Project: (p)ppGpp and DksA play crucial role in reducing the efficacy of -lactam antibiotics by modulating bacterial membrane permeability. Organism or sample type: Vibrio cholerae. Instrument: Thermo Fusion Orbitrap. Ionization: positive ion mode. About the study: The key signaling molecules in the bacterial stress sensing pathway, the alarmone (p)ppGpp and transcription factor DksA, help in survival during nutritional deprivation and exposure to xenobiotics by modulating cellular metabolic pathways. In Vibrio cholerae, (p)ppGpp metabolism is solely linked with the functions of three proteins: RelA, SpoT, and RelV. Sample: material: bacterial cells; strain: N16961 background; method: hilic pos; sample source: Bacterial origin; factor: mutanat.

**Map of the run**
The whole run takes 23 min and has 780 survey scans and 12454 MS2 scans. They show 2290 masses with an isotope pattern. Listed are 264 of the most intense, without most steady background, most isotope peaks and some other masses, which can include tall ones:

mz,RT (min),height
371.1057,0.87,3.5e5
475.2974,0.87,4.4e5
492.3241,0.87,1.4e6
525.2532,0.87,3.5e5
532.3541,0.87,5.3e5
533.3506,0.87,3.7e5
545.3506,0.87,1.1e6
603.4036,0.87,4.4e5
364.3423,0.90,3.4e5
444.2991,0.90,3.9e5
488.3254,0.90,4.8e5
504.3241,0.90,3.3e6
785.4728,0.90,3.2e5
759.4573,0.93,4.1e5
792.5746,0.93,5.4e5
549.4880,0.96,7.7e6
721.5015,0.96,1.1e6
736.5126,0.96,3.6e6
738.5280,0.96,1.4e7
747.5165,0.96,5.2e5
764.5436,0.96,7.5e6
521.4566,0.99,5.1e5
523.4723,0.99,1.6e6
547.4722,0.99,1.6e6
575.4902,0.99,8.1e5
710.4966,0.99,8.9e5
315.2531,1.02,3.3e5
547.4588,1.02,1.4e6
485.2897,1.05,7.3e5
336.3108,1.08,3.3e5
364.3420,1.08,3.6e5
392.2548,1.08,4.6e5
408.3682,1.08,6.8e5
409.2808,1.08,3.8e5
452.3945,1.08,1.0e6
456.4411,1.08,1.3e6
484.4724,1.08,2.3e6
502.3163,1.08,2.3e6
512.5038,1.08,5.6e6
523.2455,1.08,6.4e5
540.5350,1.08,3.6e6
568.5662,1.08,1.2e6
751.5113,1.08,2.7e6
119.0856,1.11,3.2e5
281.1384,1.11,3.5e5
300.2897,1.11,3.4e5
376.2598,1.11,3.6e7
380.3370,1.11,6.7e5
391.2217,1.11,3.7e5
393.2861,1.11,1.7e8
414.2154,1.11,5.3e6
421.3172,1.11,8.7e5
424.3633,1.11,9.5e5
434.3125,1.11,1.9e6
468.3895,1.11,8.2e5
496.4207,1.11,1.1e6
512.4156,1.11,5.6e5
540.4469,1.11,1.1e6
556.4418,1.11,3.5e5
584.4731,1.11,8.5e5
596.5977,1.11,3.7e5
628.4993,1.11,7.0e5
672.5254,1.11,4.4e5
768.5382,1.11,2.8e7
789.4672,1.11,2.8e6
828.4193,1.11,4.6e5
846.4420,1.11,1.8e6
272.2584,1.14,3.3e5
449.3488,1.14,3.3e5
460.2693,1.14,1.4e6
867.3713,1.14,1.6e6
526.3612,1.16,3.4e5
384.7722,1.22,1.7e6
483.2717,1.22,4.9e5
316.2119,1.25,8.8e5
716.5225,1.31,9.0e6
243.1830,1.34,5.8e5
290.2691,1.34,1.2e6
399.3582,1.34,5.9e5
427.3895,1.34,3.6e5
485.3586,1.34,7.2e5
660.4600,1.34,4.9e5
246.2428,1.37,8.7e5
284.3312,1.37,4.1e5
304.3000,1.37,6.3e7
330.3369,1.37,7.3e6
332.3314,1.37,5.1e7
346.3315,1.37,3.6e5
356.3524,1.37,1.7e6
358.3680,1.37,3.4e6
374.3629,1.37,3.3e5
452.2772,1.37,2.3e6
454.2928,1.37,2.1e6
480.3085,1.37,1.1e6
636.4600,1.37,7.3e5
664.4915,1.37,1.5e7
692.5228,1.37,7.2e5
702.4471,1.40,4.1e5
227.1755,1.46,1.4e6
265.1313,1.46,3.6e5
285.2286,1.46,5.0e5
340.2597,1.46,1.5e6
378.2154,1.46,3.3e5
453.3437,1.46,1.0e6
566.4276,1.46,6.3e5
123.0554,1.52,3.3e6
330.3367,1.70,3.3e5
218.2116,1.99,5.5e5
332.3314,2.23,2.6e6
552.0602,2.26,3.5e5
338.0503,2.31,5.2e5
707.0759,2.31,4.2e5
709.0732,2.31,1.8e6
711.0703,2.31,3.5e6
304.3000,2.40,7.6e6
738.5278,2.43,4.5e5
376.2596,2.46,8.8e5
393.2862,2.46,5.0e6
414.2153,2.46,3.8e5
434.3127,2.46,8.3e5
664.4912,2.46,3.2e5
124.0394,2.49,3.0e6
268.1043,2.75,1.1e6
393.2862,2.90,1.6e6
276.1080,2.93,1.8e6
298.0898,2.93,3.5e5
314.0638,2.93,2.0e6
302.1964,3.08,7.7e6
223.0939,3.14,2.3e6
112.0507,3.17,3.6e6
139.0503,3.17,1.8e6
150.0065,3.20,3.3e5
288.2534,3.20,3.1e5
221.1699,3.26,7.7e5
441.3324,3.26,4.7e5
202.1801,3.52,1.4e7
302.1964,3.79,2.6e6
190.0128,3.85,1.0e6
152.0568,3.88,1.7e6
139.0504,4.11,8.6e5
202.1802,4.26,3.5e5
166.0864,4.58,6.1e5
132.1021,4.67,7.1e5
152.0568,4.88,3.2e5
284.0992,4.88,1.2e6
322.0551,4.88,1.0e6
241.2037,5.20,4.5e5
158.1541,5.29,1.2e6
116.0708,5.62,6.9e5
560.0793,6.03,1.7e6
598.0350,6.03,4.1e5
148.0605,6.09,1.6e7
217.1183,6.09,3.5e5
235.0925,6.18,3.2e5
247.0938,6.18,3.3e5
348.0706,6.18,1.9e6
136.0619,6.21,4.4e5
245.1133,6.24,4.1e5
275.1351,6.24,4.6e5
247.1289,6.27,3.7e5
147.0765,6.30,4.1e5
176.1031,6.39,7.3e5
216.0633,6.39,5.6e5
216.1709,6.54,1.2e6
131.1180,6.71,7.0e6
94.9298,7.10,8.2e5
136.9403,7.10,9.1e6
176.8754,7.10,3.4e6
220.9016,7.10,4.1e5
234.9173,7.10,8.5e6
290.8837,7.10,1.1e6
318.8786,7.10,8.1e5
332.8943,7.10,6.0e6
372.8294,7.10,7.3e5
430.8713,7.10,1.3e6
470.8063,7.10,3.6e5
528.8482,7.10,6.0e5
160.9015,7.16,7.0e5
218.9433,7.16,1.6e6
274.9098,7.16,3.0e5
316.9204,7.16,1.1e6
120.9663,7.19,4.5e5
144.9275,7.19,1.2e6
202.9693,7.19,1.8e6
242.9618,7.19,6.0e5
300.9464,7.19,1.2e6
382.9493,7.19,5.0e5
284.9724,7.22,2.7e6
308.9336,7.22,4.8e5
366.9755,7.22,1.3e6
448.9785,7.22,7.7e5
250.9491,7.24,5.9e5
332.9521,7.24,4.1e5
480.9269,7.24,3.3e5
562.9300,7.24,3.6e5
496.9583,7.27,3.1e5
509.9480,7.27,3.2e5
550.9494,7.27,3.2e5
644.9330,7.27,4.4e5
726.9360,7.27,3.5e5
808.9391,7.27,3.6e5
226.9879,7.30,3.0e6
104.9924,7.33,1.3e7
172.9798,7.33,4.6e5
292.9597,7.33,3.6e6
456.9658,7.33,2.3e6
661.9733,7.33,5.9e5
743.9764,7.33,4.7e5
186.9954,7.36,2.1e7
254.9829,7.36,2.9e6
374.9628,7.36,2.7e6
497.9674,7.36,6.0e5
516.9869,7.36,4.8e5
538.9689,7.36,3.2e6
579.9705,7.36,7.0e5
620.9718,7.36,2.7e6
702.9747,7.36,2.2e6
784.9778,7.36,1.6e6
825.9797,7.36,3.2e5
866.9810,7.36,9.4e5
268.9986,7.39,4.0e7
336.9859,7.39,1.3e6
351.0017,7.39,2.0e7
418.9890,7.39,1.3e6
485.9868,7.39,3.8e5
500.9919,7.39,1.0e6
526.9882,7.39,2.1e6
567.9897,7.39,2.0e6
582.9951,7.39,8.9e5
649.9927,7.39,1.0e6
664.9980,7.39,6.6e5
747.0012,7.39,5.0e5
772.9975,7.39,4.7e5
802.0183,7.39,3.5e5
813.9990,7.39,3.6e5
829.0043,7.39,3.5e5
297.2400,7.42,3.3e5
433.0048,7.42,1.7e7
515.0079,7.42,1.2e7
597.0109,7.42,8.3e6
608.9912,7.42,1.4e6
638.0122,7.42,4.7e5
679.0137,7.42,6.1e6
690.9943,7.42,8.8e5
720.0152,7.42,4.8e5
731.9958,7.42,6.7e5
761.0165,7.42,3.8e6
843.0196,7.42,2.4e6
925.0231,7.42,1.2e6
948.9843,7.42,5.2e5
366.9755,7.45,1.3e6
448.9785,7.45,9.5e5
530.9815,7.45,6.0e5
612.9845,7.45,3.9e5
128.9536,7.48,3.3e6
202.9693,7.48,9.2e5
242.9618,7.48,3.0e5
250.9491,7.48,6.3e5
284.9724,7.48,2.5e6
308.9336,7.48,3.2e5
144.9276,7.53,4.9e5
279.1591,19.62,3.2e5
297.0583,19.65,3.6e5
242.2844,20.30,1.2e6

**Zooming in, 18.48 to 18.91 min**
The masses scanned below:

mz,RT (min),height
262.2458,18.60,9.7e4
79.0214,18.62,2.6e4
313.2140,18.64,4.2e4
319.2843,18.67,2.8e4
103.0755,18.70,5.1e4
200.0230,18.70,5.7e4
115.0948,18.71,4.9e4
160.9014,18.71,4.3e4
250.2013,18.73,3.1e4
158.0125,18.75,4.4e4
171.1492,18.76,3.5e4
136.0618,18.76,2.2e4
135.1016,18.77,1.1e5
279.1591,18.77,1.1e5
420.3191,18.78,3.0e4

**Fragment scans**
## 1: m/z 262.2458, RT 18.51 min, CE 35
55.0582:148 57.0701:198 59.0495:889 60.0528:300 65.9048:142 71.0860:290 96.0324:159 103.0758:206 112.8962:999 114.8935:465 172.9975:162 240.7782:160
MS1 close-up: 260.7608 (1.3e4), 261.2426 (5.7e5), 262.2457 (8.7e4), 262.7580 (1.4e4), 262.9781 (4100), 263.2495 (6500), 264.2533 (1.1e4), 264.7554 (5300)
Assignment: The ion is C15H33O3+. What was isolated is the M+1 isotope of that ion.

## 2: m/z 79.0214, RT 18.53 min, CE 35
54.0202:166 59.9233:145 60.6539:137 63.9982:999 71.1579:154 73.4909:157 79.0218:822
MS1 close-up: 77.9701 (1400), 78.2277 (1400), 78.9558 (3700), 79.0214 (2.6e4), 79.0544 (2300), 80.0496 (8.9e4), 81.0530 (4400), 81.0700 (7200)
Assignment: Tentatively Dimethyl sulfoxide, C[S+](C)[O-] (C2H6OS, [M+H]+). Estimated probability 0.67.
Ranked candidates for C2H6OS [M+H]+:
  0.67 Dimethyl sulfoxide, C[S+](C)[O-]
  0.19 2-Mercaptoethanol, OCCS
  0.03 1-sulfanylethanol, CC(O)S
  0.11 not listed

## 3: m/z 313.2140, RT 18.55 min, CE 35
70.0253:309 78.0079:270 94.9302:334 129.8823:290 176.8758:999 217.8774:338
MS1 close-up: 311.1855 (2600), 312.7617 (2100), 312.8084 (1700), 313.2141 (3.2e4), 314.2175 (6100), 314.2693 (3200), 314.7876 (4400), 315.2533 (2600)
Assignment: The ion is C16H34KO3+. Another ion of the same compound would help confirm this. Some main peaks are unassigned, so the spectrum may be mixed.

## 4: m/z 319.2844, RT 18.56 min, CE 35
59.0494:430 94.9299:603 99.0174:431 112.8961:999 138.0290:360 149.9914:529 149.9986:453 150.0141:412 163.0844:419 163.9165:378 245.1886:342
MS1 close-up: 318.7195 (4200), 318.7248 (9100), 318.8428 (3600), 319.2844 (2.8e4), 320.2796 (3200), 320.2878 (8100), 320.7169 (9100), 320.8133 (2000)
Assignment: Ion formula probably C18H39O4+. Another ion of the same compound would help confirm this. Some main peaks are unassigned, so the spectrum may be mixed.

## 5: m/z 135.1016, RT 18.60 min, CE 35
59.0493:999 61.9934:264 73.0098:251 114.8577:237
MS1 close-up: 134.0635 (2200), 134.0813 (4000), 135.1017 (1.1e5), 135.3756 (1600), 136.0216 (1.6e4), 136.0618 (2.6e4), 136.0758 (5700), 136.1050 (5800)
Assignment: C6H15O3+; most likely C6H14O3 as [M+H]+. No structure assigned. Estimated probability 0.83.
Ranked candidates for C6H14O3 [M+H]+:
  0.35 1,2,6-Hexanetriol, OCCCCC(O)CO
  0.17 Diglyme, COCCOCCOC
  0.07 poly(propylene glycol) macromolecule, CC(O)COC(C)CO
  0.41 not listed
Fragment ions:
  59.0493 C3H7O+ loss of C3H8O2

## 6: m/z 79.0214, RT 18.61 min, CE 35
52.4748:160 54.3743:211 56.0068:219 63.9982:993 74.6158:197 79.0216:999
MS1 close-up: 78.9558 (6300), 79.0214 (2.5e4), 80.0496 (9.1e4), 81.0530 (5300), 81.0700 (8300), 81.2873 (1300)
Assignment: The ion is C2H7OS+. Estimated probability 1.00.
Ranked candidates for C2H6OS [M+H]+:
  0.15 Dimethyl sulfoxide, C[S+](C)[O-]
  0.07 2-Mercaptoethanol, OCCS
  0.78 not listed

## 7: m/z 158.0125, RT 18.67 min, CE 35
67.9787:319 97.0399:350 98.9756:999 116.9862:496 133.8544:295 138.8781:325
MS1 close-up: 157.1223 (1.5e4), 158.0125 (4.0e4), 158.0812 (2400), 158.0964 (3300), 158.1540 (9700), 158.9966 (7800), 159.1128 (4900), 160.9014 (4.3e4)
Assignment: Reads as inorganic or metal-containing ion. Estimated probability 0.65.

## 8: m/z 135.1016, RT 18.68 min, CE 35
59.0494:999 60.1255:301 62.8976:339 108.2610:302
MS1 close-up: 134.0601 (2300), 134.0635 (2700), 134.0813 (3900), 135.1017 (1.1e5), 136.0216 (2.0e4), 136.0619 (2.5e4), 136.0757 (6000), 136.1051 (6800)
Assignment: C6H15O3+; most likely C6H14O3 as [M+H]+. No structure assigned. This scan alone may not settle the call. Estimated probability 0.78.
Ranked candidates for C6H14O3 [M+H]+:
  0.31 1,2,6-Hexanetriol, OCCCCC(O)CO
  0.13 Diglyme, COCCOCCOC
  0.06 poly(propylene glycol) macromolecule, CC(O)COC(C)CO
  0.50 not listed
Fragment ions:
  59.0494 C3H7O+ loss of C3H8O2

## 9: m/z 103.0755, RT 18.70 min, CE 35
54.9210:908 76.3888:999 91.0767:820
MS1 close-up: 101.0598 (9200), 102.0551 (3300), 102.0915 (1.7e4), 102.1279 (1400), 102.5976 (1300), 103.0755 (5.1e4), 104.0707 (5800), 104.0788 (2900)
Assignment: The ion is C5H11O2+. This scan alone may not settle the call. Some main peaks are unassigned, so the spectrum may be mixed.

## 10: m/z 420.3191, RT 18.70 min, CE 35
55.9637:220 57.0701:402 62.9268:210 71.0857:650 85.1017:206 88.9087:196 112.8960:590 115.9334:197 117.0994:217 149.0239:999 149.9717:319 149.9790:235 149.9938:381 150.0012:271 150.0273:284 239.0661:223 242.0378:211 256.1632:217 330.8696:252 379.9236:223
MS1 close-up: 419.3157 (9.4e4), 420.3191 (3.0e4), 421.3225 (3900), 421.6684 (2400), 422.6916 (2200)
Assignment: The ion is C26H43O4+. What was isolated is the M+1 isotope of that ion.

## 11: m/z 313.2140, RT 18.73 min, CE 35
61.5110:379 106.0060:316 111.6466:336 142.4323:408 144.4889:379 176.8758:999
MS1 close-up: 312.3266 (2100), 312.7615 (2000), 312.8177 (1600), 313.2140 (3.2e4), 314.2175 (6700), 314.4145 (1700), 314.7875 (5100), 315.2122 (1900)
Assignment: The ion is C16H34KO3+. Another ion of the same compound would help confirm this. Some main peaks are unassigned, so the spectrum may be mixed.

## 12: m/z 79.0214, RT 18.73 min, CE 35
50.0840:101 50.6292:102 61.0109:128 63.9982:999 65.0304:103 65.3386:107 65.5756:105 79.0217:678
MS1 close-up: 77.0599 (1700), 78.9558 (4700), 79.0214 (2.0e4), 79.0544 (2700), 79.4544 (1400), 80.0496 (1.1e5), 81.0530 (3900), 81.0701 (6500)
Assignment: Tentatively Dimethyl sulfoxide, C[S+](C)[O-] or a related isomer (C2H6OS, [M+H]+). Estimated probability 0.53.
Ranked candidates for C2H6OS [M+H]+:
  0.49 Dimethyl sulfoxide, C[S+](C)[O-]
  0.27 2-Mercaptoethanol, OCCS
  0.04 C=S(C)O
  0.20 not listed
Fragment ions:
  61.0109 C2H5S+ loss of H2O
  79.0217 C2H7OS+ (precursor)

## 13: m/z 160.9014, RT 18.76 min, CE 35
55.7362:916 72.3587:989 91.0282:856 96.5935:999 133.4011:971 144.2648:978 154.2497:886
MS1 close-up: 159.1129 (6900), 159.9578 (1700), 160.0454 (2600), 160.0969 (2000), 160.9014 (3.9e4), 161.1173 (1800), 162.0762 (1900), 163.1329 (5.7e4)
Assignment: Reads as inorganic or metal-containing ion. This scan alone may not settle the call. Estimated probability 0.78.

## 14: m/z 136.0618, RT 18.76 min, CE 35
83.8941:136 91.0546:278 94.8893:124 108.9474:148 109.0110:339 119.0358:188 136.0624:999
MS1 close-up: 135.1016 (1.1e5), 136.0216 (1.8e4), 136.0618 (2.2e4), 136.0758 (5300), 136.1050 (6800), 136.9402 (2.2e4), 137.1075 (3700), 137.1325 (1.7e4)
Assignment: The ion is C5H6N5+. The spectrum may be mixed.

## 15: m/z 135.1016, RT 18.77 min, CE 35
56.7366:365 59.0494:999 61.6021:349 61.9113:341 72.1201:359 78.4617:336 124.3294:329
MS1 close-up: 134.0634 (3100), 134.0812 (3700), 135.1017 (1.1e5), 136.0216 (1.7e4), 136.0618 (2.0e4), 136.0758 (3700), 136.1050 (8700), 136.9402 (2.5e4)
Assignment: The ion is C6H15O3+. This scan alone may not settle the call. Some main peaks are unassigned, so the spectrum may be mixed.

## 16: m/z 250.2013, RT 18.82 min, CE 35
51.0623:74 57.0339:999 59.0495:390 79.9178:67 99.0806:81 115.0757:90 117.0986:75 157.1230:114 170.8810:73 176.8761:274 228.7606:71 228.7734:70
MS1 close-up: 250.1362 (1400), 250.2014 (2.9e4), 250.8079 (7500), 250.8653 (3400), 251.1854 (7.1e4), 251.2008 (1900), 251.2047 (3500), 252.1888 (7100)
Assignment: Ion formula probably C12H28NO4+. Estimated probability 0.67.
Ranked candidates for C12H24O4 [M+NH4]+:
  0.31 C=CCOCC(C)OCC(C)OCC(C)O
  0.05 2-[2-(2-prop-2-enoxypropoxy)propoxy]propan-1-ol, C=CCOC(C)COC(C)COC(C)CO
  0.64 not listed
Fragment ions:
  57.0339 C3H5O+
  59.0495 C3H7O+
  99.0806 C6H11O+
  115.0757 C6H11O2+
  157.1230 C9H17O2+

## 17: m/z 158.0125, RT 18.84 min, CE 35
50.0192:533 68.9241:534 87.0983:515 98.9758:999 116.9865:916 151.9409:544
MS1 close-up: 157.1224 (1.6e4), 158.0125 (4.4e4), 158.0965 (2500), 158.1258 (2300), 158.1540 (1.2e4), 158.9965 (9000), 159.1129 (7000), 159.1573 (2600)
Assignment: Reads as inorganic or metal-containing ion. Estimated probability 0.65.

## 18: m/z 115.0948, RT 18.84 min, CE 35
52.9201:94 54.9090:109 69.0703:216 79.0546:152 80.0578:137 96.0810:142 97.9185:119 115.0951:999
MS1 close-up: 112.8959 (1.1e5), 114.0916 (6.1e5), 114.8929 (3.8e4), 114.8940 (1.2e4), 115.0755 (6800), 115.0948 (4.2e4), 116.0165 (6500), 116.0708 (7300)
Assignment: Tentatively Caprolactam, OC1=NCCCCC1 (C6H11NO, [M+H]+). What was isolated is the M+1 isotope of that ion. Estimated probability 0.68. The spectrum may be mixed.

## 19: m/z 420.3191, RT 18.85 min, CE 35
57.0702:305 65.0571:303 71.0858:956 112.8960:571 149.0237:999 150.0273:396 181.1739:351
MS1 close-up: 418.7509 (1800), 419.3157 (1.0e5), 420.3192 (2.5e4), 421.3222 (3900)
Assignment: Tentatively Diisononyl phthalate, CC(C)CCCCCCOC(=O)c1ccccc1C(=O)OCCCCCCC(C)C or a related isomer (C26H42O4, [M+H]+). Estimated probability 0.54. Likely class: Benzene and substituted derivatives. What was isolated is the M+1 isotope of that ion.

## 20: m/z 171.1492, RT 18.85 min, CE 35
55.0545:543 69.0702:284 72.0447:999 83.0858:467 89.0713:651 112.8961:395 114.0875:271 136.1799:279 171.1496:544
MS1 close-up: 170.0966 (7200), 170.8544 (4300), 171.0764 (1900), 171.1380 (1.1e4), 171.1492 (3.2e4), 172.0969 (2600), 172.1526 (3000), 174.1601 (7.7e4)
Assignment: Tentatively 3-Cyclohexyl-1,1-dimethylurea, CN(C)C(=O)NC1CCCCC1 (C9H18N2O, [M+H]+). Estimated probability 0.58.
Ranked candidates for C9H18N2O [M+H]+:
  0.58 3-Cyclohexyl-1,1-dimethylurea, CN(C)C(=O)NC1CCCCC1
  0.05 N,N,4,4,6-pentamethyl-5,6-dihydro-1,3-oxazin-2-amine, CC1CC(C)(C)N=C(N(C)C)O1
  0.37 not listed
Fragment ions:
  55.0545 C4H7+
  69.0702 C5H9+
  72.0447 C3H6NO+ loss of C6H13N
  83.0858 C6H11+ loss of C3H8N2O
  89.0713 C3H9N2O+ loss of C6H10
  171.1496 C9H19N2O+ (precursor)

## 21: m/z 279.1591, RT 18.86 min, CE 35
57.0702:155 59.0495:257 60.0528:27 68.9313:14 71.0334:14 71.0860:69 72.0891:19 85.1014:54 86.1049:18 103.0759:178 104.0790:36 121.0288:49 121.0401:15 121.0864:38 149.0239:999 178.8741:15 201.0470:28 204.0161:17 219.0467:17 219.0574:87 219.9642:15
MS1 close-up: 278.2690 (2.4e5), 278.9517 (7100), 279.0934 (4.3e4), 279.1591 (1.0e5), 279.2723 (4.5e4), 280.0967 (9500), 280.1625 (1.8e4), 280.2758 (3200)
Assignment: C16H23O4+; most likely C16H22O4 as [M+H]+. No structure assigned. Estimated probability 0.80. Likely class: Benzene and substituted derivatives.
Fragment ions:
  57.0702 C4H9+
  59.0495 C3H7O+
  71.0860 C5H11+
  85.1014 C6H13+
  103.0759 C5H11O2+
  121.0288 C7H5O2+
  149.0239 C8H5O3+

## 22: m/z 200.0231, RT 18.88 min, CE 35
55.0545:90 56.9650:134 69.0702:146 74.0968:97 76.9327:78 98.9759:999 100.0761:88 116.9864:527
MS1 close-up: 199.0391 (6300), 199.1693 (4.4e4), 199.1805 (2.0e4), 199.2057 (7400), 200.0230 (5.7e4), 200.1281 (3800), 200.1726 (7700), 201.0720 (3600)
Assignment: Reads as inorganic or metal-containing ion. Estimated probability 0.80.

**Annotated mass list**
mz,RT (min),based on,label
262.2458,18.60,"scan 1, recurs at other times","perhaps an isotope peak of C15H33O3+ (perhaps background, or a peak's tail)"
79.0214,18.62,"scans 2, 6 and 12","tentatively Dimethyl sulfoxide, C2H6OS [M+H]+, usually a lab contaminant"
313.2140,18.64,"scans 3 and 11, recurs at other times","probably C16H34KO3+ (the spectrum may be mixed) (perhaps background, or a peak's tail)"
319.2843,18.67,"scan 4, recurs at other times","tentatively C18H39O4+ (the spectrum may be mixed) (perhaps background, or a peak's tail)"
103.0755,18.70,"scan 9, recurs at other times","probably C5H11O2+ (the spectrum may be mixed) (perhaps background, or a peak's tail)"
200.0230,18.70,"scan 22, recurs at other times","probably an inorganic or metal-containing ion (perhaps background, or a peak's tail)"
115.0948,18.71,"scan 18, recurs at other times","perhaps an isotope peak of C6H12NO+ (perhaps background, or a peak's tail)"
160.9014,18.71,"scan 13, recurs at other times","probably an inorganic or metal-containing ion (perhaps background, or a peak's tail)"
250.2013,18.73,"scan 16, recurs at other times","tentatively C12H28NO4+ (perhaps background, or a peak's tail)"
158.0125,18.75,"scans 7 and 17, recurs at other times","probably an inorganic or metal-containing ion (perhaps background, or a peak's tail)"
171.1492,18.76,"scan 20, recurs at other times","tentatively 3-Cyclohexyl-1,1-dimethylurea, C9H18N2O [M+H]+ (perhaps background, or a peak's tail)"
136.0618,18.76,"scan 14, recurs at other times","probably C5H6N5+ (the spectrum may be mixed) (perhaps background, or a peak's tail)"
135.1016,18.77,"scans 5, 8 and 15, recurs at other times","probably C6H14O3 [M+H]+ (perhaps background, or a peak's tail)"
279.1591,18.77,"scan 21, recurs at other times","probably C16H22O4 [M+H]+ (perhaps background, or a peak's tail)"
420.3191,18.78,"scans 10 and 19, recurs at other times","perhaps an isotope peak of C26H43O4+ (perhaps background, or a peak's tail)"